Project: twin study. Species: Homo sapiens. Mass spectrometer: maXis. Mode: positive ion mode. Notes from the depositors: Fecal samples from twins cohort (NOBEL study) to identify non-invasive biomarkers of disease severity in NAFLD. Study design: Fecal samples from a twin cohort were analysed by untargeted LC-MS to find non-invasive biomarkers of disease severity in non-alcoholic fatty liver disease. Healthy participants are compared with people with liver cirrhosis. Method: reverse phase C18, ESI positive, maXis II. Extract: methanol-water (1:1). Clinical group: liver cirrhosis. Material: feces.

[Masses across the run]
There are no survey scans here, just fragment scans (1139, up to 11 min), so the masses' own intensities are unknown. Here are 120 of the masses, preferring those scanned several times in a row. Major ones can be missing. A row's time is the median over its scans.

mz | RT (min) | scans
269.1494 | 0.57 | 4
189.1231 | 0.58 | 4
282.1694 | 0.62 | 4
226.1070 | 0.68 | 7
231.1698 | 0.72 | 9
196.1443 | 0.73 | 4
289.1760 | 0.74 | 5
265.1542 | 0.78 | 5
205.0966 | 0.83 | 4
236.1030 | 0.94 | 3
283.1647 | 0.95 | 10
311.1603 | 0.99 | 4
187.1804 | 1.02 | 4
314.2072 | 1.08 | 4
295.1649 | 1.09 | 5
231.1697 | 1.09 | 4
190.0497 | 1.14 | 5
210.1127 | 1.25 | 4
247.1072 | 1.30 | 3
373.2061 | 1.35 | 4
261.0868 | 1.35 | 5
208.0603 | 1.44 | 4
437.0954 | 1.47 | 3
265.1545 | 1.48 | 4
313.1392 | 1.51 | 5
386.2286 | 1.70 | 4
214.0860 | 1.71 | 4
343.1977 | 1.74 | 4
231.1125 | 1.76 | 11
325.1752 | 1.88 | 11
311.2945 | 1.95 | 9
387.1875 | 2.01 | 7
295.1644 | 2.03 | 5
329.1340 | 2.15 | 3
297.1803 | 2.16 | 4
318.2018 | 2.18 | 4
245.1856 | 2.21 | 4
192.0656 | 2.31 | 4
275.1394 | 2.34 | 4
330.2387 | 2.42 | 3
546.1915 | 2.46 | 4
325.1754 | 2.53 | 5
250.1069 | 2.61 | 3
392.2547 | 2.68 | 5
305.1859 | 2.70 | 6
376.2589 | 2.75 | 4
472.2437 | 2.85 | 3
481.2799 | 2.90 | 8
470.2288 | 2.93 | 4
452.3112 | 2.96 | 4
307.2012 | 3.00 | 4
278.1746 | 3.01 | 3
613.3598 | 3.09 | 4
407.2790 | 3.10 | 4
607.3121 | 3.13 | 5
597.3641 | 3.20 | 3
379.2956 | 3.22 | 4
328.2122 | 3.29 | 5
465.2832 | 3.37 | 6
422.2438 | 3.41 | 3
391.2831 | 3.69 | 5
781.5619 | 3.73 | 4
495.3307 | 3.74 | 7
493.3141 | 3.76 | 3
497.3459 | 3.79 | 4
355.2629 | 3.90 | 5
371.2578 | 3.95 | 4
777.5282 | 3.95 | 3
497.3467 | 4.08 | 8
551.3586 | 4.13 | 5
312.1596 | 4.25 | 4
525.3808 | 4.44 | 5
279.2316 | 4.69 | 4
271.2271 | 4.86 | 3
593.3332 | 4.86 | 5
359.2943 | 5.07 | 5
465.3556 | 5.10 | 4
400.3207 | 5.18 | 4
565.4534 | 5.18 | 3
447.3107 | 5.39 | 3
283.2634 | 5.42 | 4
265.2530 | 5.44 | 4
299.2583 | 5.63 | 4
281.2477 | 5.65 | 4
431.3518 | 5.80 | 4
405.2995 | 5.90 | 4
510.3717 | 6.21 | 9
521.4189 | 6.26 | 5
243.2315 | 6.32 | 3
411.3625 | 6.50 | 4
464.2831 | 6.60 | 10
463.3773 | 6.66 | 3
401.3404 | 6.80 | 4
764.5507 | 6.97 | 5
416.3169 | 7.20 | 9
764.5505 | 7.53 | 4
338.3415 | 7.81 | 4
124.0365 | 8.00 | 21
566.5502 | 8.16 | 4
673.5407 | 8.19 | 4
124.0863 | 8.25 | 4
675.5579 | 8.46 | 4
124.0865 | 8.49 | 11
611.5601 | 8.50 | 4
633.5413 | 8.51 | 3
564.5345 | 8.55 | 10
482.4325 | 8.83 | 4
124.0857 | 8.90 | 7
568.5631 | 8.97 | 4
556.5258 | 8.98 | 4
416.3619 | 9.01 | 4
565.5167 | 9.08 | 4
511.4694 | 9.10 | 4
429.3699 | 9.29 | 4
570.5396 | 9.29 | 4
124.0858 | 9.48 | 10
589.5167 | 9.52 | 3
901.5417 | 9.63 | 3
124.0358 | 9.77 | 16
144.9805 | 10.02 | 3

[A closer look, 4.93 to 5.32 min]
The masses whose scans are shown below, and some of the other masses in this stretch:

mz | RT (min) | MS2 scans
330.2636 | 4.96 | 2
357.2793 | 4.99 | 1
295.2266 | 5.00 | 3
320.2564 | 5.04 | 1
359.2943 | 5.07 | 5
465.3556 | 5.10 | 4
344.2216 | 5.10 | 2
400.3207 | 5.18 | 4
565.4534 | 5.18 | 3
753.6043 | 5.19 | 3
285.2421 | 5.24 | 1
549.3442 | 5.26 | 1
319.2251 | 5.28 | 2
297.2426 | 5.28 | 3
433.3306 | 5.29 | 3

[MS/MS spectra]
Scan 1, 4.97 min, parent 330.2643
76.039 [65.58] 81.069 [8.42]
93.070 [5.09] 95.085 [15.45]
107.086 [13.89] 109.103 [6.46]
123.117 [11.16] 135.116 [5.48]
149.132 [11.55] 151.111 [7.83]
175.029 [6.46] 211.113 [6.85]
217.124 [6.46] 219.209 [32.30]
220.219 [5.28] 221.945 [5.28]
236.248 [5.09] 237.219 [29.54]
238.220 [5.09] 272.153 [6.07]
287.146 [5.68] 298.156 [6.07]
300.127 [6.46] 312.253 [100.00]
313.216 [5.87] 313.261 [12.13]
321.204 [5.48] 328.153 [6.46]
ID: Formula C18H35NO4, ion [M+H]+. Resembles 3-hydroxyhexadecanoyl glycine (CCCCCCCCCCCCCC(O)CC(=O)NCC(=O)O) but not peak for peak; possibly an isomer. Chain isomers are possible.
Assigned peaks:
  m/z 76.039 C2H6NO2+
  m/z 81.069 C6H9+
  m/z 93.070 C7H9+
  m/z 95.085 C7H11+
  m/z 107.086 C8H11+
  m/z 123.117 C9H15+
  m/z 135.116 C10H15+
  m/z 149.132 C11H17+
  m/z 219.209 C16H27+
  m/z 312.253 C18H34NO3+ (loss of H2O)

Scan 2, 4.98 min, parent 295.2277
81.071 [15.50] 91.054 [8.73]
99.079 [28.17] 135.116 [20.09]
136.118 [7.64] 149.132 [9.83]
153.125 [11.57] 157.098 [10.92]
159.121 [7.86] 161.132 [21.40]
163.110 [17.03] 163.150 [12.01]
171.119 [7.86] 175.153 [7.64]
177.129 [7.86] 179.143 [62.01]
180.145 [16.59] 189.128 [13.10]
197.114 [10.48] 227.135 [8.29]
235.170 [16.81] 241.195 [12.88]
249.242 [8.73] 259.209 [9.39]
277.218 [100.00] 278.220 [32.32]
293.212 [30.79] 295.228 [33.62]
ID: Fragments with one fitting formula: 161.132 C12H17+, 149.132 C11H17+, 91.054 C7H7+.

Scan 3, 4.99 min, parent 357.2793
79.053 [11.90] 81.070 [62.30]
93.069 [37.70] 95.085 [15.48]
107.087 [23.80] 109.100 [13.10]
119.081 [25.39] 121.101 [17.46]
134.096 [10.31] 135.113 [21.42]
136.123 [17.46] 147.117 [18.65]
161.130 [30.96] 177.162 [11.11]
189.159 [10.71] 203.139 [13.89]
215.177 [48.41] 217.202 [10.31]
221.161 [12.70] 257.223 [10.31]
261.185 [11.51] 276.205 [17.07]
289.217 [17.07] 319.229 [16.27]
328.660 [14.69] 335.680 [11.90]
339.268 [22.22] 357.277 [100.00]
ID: Tentative composition C24H37O2+.

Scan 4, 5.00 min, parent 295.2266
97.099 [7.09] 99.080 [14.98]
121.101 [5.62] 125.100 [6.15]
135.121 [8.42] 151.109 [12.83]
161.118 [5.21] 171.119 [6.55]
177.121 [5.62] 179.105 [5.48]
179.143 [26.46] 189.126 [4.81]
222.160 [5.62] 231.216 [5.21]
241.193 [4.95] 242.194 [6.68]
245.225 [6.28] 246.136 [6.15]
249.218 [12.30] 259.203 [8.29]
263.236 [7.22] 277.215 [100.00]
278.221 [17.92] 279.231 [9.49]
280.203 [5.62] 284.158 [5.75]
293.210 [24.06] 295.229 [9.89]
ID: C18H31O3+; most likely C18H30O3 as [M+H]+. No structure assigned. (p = 0.91).
Assigned peaks:
  m/z 99.080 C6H11O+
  m/z 121.101 C9H13+
  m/z 161.118 C8H17O3+
  m/z 179.143 C12H19O+
  m/z 277.215 C18H29O2+ (loss of H2O)
  m/z 295.229 precursor

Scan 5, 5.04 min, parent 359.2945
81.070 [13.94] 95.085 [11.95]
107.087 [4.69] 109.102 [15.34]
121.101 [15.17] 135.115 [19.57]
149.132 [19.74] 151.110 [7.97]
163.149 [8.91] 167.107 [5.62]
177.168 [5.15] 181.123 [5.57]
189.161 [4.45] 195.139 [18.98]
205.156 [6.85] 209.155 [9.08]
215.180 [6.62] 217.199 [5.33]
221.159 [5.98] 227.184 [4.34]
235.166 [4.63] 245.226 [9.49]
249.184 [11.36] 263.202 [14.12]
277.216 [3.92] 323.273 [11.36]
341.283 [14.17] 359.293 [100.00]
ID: [M+H-H2O]+ of C24H40O3; best candidate, uncertain: Lithocholic acid, CC(CCC(=O)O)C1CCC2C3CCC4CC(O)CCC4(C)C3CCC12C.

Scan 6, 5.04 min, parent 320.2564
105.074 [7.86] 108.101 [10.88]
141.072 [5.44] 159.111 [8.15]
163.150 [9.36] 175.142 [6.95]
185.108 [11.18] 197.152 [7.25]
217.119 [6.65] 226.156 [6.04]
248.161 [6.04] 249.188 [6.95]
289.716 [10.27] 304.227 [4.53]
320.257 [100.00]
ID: Tentative composition C20H34NO2+. This scan alone may not settle the call.

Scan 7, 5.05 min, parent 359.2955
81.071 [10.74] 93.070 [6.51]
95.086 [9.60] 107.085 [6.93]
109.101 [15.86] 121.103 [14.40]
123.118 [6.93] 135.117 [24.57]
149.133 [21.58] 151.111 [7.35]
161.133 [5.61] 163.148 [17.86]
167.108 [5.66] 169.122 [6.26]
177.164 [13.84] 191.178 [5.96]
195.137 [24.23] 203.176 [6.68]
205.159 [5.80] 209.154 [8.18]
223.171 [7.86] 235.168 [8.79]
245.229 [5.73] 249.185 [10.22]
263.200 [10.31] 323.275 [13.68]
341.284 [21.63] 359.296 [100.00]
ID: [M+H-H2O]+ of C24H40O3; best candidate, uncertain: Lithocholic acid, CC(CCC(=O)O)C1CCC2C3CCC4CC(O)CCC4(C)C3CCC12C. (p = 0.52). Class: Steroids and steroid derivatives.
Ranked candidates for C24H40O3 [M+H-H2O]+:
  0.52 Lithocholic acid, CC(CCC(=O)O)C1CCC2C3CCC4CC(O)CCC4(C)C3CCC12C
  0.04 CC(CCC(=O)O)C1CCC2C3CCC4(O)CCCCC4(C)C3CCC12C
  0.04 CC(CCC(=O)O)C1CCC2C3CCC4CCCC(O)C4(C)C3CCC12C
  0.40 not listed
Assigned peaks:
  m/z 81.071 C6H9+
  m/z 93.070 C7H9+
  m/z 95.086 C7H11+
  m/z 107.085 C8H11+
  m/z 109.101 C8H13+
  m/z 135.117 C10H15+
  m/z 151.111 C10H15O+
  m/z 163.148 C12H19+
  m/z 169.122 C10H17O2+
  m/z 177.164 C13H21+
  m/z 191.178 C14H23+
  m/z 195.137 C12H19O2+
  m/z 205.159 C14H21O+
  m/z 235.168 C15H23O2+
  m/z 249.185 C16H25O2+
  m/z 263.200 C17H27O2+ (loss of C7H12)
  m/z 341.284 C24H37O+ (loss of H2O)
  m/z 359.296 precursor

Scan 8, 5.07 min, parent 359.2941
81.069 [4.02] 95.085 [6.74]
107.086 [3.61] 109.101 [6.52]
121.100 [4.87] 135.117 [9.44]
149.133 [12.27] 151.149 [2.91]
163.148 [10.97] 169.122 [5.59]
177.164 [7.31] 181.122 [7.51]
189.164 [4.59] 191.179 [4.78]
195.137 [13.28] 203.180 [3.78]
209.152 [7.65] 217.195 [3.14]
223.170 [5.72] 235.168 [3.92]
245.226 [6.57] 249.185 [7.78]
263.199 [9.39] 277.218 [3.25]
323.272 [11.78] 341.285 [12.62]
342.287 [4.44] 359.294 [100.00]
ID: [M+H-H2O]+ of C24H40O3; best candidate, uncertain: Lithocholic acid, CC(CCC(=O)O)C1CCC2C3CCC4CC(O)CCC4(C)C3CCC12C. (p = 0.52). Class: Steroids and steroid derivatives.
Ranked candidates for C24H40O3 [M+H-H2O]+:
  0.52 Lithocholic acid, CC(CCC(=O)O)C1CCC2C3CCC4CC(O)CCC4(C)C3CCC12C
  0.04 CC(CCC(=O)O)C1CCC2C3CCC4(O)CCCCC4(C)C3CCC12C
  0.04 CC(CCC(=O)O)C1CCC2C3CCC4CCCC(O)C4(C)C3CCC12C
  0.40 not listed
Assigned peaks:
  m/z 81.069 C6H9+
  m/z 95.085 C7H11+
  m/z 107.086 C8H11+
  m/z 109.101 C8H13+
  m/z 121.100 C9H13+
  m/z 135.117 C10H15+
  m/z 149.133 C11H17+
  m/z 163.148 C12H19+
  m/z 169.122 C10H17O2+
  m/z 177.164 C13H21+
  m/z 181.122 C11H17O2+
  m/z 191.179 C14H23+
  m/z 195.137 C12H19O2+
  m/z 203.180 C15H23+
  m/z 209.152 C13H21O2+
  m/z 217.195 C16H25+
  m/z 235.168 C15H23O2+
  m/z 245.226 C18H29+
  m/z 249.185 C16H25O2+
  m/z 263.199 C17H27O2+ (loss of C7H12)
  m/z 323.272 C24H35+ (loss of 2 H2O)
  m/z 359.294 precursor

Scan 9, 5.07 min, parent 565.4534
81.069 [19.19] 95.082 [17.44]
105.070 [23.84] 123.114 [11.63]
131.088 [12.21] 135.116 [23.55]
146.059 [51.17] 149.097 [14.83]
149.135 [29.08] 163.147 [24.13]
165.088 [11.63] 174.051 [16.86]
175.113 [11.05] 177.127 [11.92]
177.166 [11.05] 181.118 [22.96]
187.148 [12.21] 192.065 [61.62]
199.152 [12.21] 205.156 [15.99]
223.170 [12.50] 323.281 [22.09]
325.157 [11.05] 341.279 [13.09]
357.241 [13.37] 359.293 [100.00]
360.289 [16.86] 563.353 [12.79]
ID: Fragments with one fitting formula: 163.147 C12H19+, 135.116 C10H15+, 105.070 C8H9+.

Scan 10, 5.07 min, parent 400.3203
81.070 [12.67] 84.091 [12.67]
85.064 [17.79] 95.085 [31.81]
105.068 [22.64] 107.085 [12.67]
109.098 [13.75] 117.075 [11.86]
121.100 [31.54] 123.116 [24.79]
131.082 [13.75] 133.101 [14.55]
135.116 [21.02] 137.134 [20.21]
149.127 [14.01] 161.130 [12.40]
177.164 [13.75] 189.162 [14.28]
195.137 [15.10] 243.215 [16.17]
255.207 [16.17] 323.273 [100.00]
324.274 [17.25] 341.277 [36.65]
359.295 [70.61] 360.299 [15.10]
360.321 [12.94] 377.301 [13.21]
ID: Tentative composition C26H42NO2+. (p = 0.80).
Assigned peaks:
  m/z 81.070 C6H9+
  m/z 85.064 C5H9O+
  m/z 95.085 C7H11+
  m/z 107.085 C8H11+
  m/z 121.100 C9H13+
  m/z 123.116 C9H15+
  m/z 133.101 C10H13+
  m/z 135.116 C10H15+
  m/z 195.137 C12H19O2+
  m/z 323.273 C24H35+ (loss of C2H7NO2)
  m/z 359.295 C24H39O2+ (loss of C2H3N)

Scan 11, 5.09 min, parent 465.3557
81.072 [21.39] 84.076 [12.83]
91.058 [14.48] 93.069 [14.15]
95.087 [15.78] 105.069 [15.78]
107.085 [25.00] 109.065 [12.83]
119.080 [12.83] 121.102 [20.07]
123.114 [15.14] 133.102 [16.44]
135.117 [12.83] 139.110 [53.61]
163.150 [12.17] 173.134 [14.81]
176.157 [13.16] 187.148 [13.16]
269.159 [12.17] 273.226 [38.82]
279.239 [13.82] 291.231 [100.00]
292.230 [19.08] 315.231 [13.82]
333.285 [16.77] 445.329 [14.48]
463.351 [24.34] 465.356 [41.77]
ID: Tentative composition C28H49O5+. This spectrum alone may not be enough to confirm it.

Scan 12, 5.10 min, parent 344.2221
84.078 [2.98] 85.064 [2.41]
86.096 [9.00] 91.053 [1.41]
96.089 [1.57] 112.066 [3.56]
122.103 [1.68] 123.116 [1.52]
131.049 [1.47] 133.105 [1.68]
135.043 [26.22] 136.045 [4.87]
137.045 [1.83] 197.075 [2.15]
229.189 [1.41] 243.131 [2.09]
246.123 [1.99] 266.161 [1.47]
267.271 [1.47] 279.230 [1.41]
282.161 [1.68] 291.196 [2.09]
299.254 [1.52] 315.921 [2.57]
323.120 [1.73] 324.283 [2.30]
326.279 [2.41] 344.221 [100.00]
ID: C21H30NO3+; most likely C21H29NO3 as [M+H]+. No structure assigned. (p = 0.75). Class: Benzodioxoles.
Ranked candidates for C21H29NO3 [M+H]+:
  0.20 Piperolein B, O=C(CCCCCCC=Cc1ccc2c(c1)OCO2)N1CCCCC1
  0.80 not listed
Assigned peaks:
  m/z 85.064 C5H9O+
  m/z 86.096 C5H12N+
  m/z 123.116 C9H15+
  m/z 131.049 C9H7O+
  m/z 135.043 C8H7O2+
  m/z 344.221 precursor

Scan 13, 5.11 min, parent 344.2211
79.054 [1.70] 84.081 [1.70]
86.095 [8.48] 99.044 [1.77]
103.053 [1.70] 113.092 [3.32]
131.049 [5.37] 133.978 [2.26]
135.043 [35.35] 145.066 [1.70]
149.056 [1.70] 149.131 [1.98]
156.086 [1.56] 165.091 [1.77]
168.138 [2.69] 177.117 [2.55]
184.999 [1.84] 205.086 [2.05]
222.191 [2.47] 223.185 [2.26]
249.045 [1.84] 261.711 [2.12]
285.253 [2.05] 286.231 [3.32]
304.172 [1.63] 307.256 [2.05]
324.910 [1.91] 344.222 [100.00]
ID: Composition C21H30NO3+; not identified further. (p = 0.98). Class: Benzodioxoles.
Assigned peaks:
  m/z 79.054 C6H7+
  m/z 84.081 C5H10N+
  m/z 99.044 C5H7O2+
  m/z 131.049 C9H7O+
  m/z 135.043 C8H7O2+
  m/z 165.091 C10H13O2+
  m/z 168.138 C10H18NO+
  m/z 205.086 C12H13O3+
  m/z 344.222 precursor

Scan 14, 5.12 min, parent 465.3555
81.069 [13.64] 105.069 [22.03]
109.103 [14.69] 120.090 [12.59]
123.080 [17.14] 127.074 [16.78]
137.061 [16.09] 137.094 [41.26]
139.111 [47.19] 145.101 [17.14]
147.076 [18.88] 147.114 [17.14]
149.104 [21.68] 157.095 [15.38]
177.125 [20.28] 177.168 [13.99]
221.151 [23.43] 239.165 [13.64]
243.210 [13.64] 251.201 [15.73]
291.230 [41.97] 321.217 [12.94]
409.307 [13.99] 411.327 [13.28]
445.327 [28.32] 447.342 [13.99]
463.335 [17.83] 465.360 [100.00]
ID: Fragments with one fitting formula: 147.076 C5H11N2O3+, 145.101 C11H13+, 139.111 C9H15O+, 123.080 C8H11O+, 105.069 C8H9+, 81.069 C6H9+.

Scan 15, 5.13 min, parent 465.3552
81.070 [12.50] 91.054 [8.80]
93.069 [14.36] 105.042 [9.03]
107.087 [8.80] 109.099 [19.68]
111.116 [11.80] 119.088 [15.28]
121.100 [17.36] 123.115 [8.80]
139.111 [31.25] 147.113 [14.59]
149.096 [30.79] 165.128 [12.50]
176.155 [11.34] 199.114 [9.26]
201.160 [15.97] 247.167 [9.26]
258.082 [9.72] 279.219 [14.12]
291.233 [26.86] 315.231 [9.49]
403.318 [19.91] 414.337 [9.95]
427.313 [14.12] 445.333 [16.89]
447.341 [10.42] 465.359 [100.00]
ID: Tentative composition C28H49O5+. This spectrum alone may not be enough to confirm it.

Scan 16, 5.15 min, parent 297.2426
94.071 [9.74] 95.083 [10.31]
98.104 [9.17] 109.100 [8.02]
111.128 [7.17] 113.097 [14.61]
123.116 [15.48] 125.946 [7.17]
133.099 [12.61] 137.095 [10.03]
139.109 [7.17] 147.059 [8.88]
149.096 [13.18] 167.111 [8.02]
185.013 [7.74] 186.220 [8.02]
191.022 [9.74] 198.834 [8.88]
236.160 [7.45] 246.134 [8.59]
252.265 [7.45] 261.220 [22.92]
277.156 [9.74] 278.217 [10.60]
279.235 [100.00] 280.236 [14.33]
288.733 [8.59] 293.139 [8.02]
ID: Tentative composition C18H33O3+.

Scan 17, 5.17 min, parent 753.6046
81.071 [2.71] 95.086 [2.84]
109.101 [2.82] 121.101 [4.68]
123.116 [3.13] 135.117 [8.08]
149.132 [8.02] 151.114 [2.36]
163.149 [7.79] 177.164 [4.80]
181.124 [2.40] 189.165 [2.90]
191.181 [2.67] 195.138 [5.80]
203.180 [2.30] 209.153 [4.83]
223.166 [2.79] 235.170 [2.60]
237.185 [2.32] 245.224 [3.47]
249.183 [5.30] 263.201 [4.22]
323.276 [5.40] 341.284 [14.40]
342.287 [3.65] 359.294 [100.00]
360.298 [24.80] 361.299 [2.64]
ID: Composition C48H81O6+; not identified further. (p = 1.00).
Assigned peaks:
  m/z 121.101 C9H13+
  m/z 135.117 C10H15+
  m/z 149.132 C11H17+
  m/z 177.164 C13H21+
  m/z 195.138 C12H19O2+
  m/z 209.153 C13H21O2+
  m/z 249.183 C16H25O2+
  m/z 263.201 C17H27O2+
  m/z 359.294 C24H39O2+

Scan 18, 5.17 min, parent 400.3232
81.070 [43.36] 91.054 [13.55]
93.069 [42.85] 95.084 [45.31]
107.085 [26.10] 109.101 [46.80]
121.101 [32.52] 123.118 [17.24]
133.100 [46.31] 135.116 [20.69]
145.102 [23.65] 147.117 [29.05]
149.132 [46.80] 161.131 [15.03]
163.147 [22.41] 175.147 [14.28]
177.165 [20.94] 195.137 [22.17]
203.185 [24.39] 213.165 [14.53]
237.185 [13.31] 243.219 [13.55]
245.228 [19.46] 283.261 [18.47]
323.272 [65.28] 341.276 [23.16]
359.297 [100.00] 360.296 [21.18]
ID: Fragments with one fitting formula: 149.132 C11H17+, 147.117 C11H15+, 135.116 C10H15+, 121.101 C9H13+, 109.101 C8H13+, 93.069 C7H9+, 91.054 C7H7+, 81.070 C6H9+.

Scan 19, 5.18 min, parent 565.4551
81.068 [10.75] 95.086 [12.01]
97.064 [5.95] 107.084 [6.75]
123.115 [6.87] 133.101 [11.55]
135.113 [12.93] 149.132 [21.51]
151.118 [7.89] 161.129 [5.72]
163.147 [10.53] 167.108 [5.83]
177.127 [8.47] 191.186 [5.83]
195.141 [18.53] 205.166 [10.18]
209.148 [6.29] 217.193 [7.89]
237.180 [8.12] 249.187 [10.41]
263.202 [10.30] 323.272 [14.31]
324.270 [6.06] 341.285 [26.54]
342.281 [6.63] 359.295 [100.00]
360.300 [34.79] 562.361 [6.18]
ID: Fragments with one fitting formula: 149.132 C11H17+, 135.113 C5H15N2O2+, 133.101 C10H13+, 95.086 C7H11+.

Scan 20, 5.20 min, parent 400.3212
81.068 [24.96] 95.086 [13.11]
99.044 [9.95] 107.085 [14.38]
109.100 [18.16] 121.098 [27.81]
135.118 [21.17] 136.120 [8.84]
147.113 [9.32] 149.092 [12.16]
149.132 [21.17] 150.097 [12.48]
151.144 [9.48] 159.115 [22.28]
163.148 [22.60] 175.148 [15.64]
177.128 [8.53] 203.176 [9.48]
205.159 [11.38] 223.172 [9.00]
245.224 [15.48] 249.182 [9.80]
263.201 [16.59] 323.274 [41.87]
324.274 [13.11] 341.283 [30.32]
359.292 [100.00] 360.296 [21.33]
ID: Composition C26H42NO2+; not identified further.

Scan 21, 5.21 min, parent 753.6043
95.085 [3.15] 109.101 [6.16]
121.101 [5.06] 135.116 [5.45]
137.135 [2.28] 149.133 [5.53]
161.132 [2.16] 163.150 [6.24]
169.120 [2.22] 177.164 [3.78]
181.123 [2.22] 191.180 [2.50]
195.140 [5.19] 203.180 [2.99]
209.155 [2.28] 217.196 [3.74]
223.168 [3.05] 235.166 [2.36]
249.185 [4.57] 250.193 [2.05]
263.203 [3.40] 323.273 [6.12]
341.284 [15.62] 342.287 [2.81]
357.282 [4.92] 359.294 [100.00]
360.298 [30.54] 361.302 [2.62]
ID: Composition C48H81O6+; not identified further. (p = 1.00). Class: Steroids and steroid derivatives.
Assigned peaks:
  m/z 109.101 C8H13+
  m/z 121.101 C9H13+
  m/z 135.116 C10H15+
  m/z 249.185 C16H25O2+
  m/z 323.273 C24H35+
  m/z 341.284 C24H37O+
  m/z 359.294 C24H39O2+

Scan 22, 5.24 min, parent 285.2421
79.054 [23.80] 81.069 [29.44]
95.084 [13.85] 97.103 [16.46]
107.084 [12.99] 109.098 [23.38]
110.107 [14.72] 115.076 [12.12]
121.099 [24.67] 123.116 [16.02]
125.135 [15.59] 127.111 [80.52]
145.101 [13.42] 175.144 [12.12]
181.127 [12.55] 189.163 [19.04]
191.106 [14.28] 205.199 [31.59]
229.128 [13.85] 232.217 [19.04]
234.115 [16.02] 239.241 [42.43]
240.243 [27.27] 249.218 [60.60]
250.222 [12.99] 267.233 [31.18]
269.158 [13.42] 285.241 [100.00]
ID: Composition C17H33O3+; not identified further.

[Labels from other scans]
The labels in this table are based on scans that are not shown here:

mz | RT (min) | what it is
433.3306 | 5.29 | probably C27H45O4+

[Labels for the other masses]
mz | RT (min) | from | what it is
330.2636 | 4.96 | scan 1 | tentatively 3-hydroxyhexadecanoyl glycine or an isomer, C18H35NO4 [M+H]+
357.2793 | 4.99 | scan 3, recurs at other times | tentatively C24H37O2+ (perhaps background, or a peak's tail)
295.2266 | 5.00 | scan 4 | probably C18H30O3 [M+H]+
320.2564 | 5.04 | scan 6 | tentatively C20H34NO2+
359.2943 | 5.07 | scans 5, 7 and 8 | tentatively Lithocholic acid, C24H40O3 [M+H-H2O]+
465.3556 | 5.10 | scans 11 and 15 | tentatively C28H49O5+
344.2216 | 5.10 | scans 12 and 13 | probably C21H29NO3 [M+H]+
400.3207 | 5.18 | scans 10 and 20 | tentatively C26H42NO2+
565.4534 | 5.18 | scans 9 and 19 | unlabelled
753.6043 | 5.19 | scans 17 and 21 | C48H81O6+
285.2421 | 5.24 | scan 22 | probably C17H33O3+
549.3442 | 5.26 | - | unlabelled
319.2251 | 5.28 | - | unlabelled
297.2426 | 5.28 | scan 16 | tentatively C18H33O3+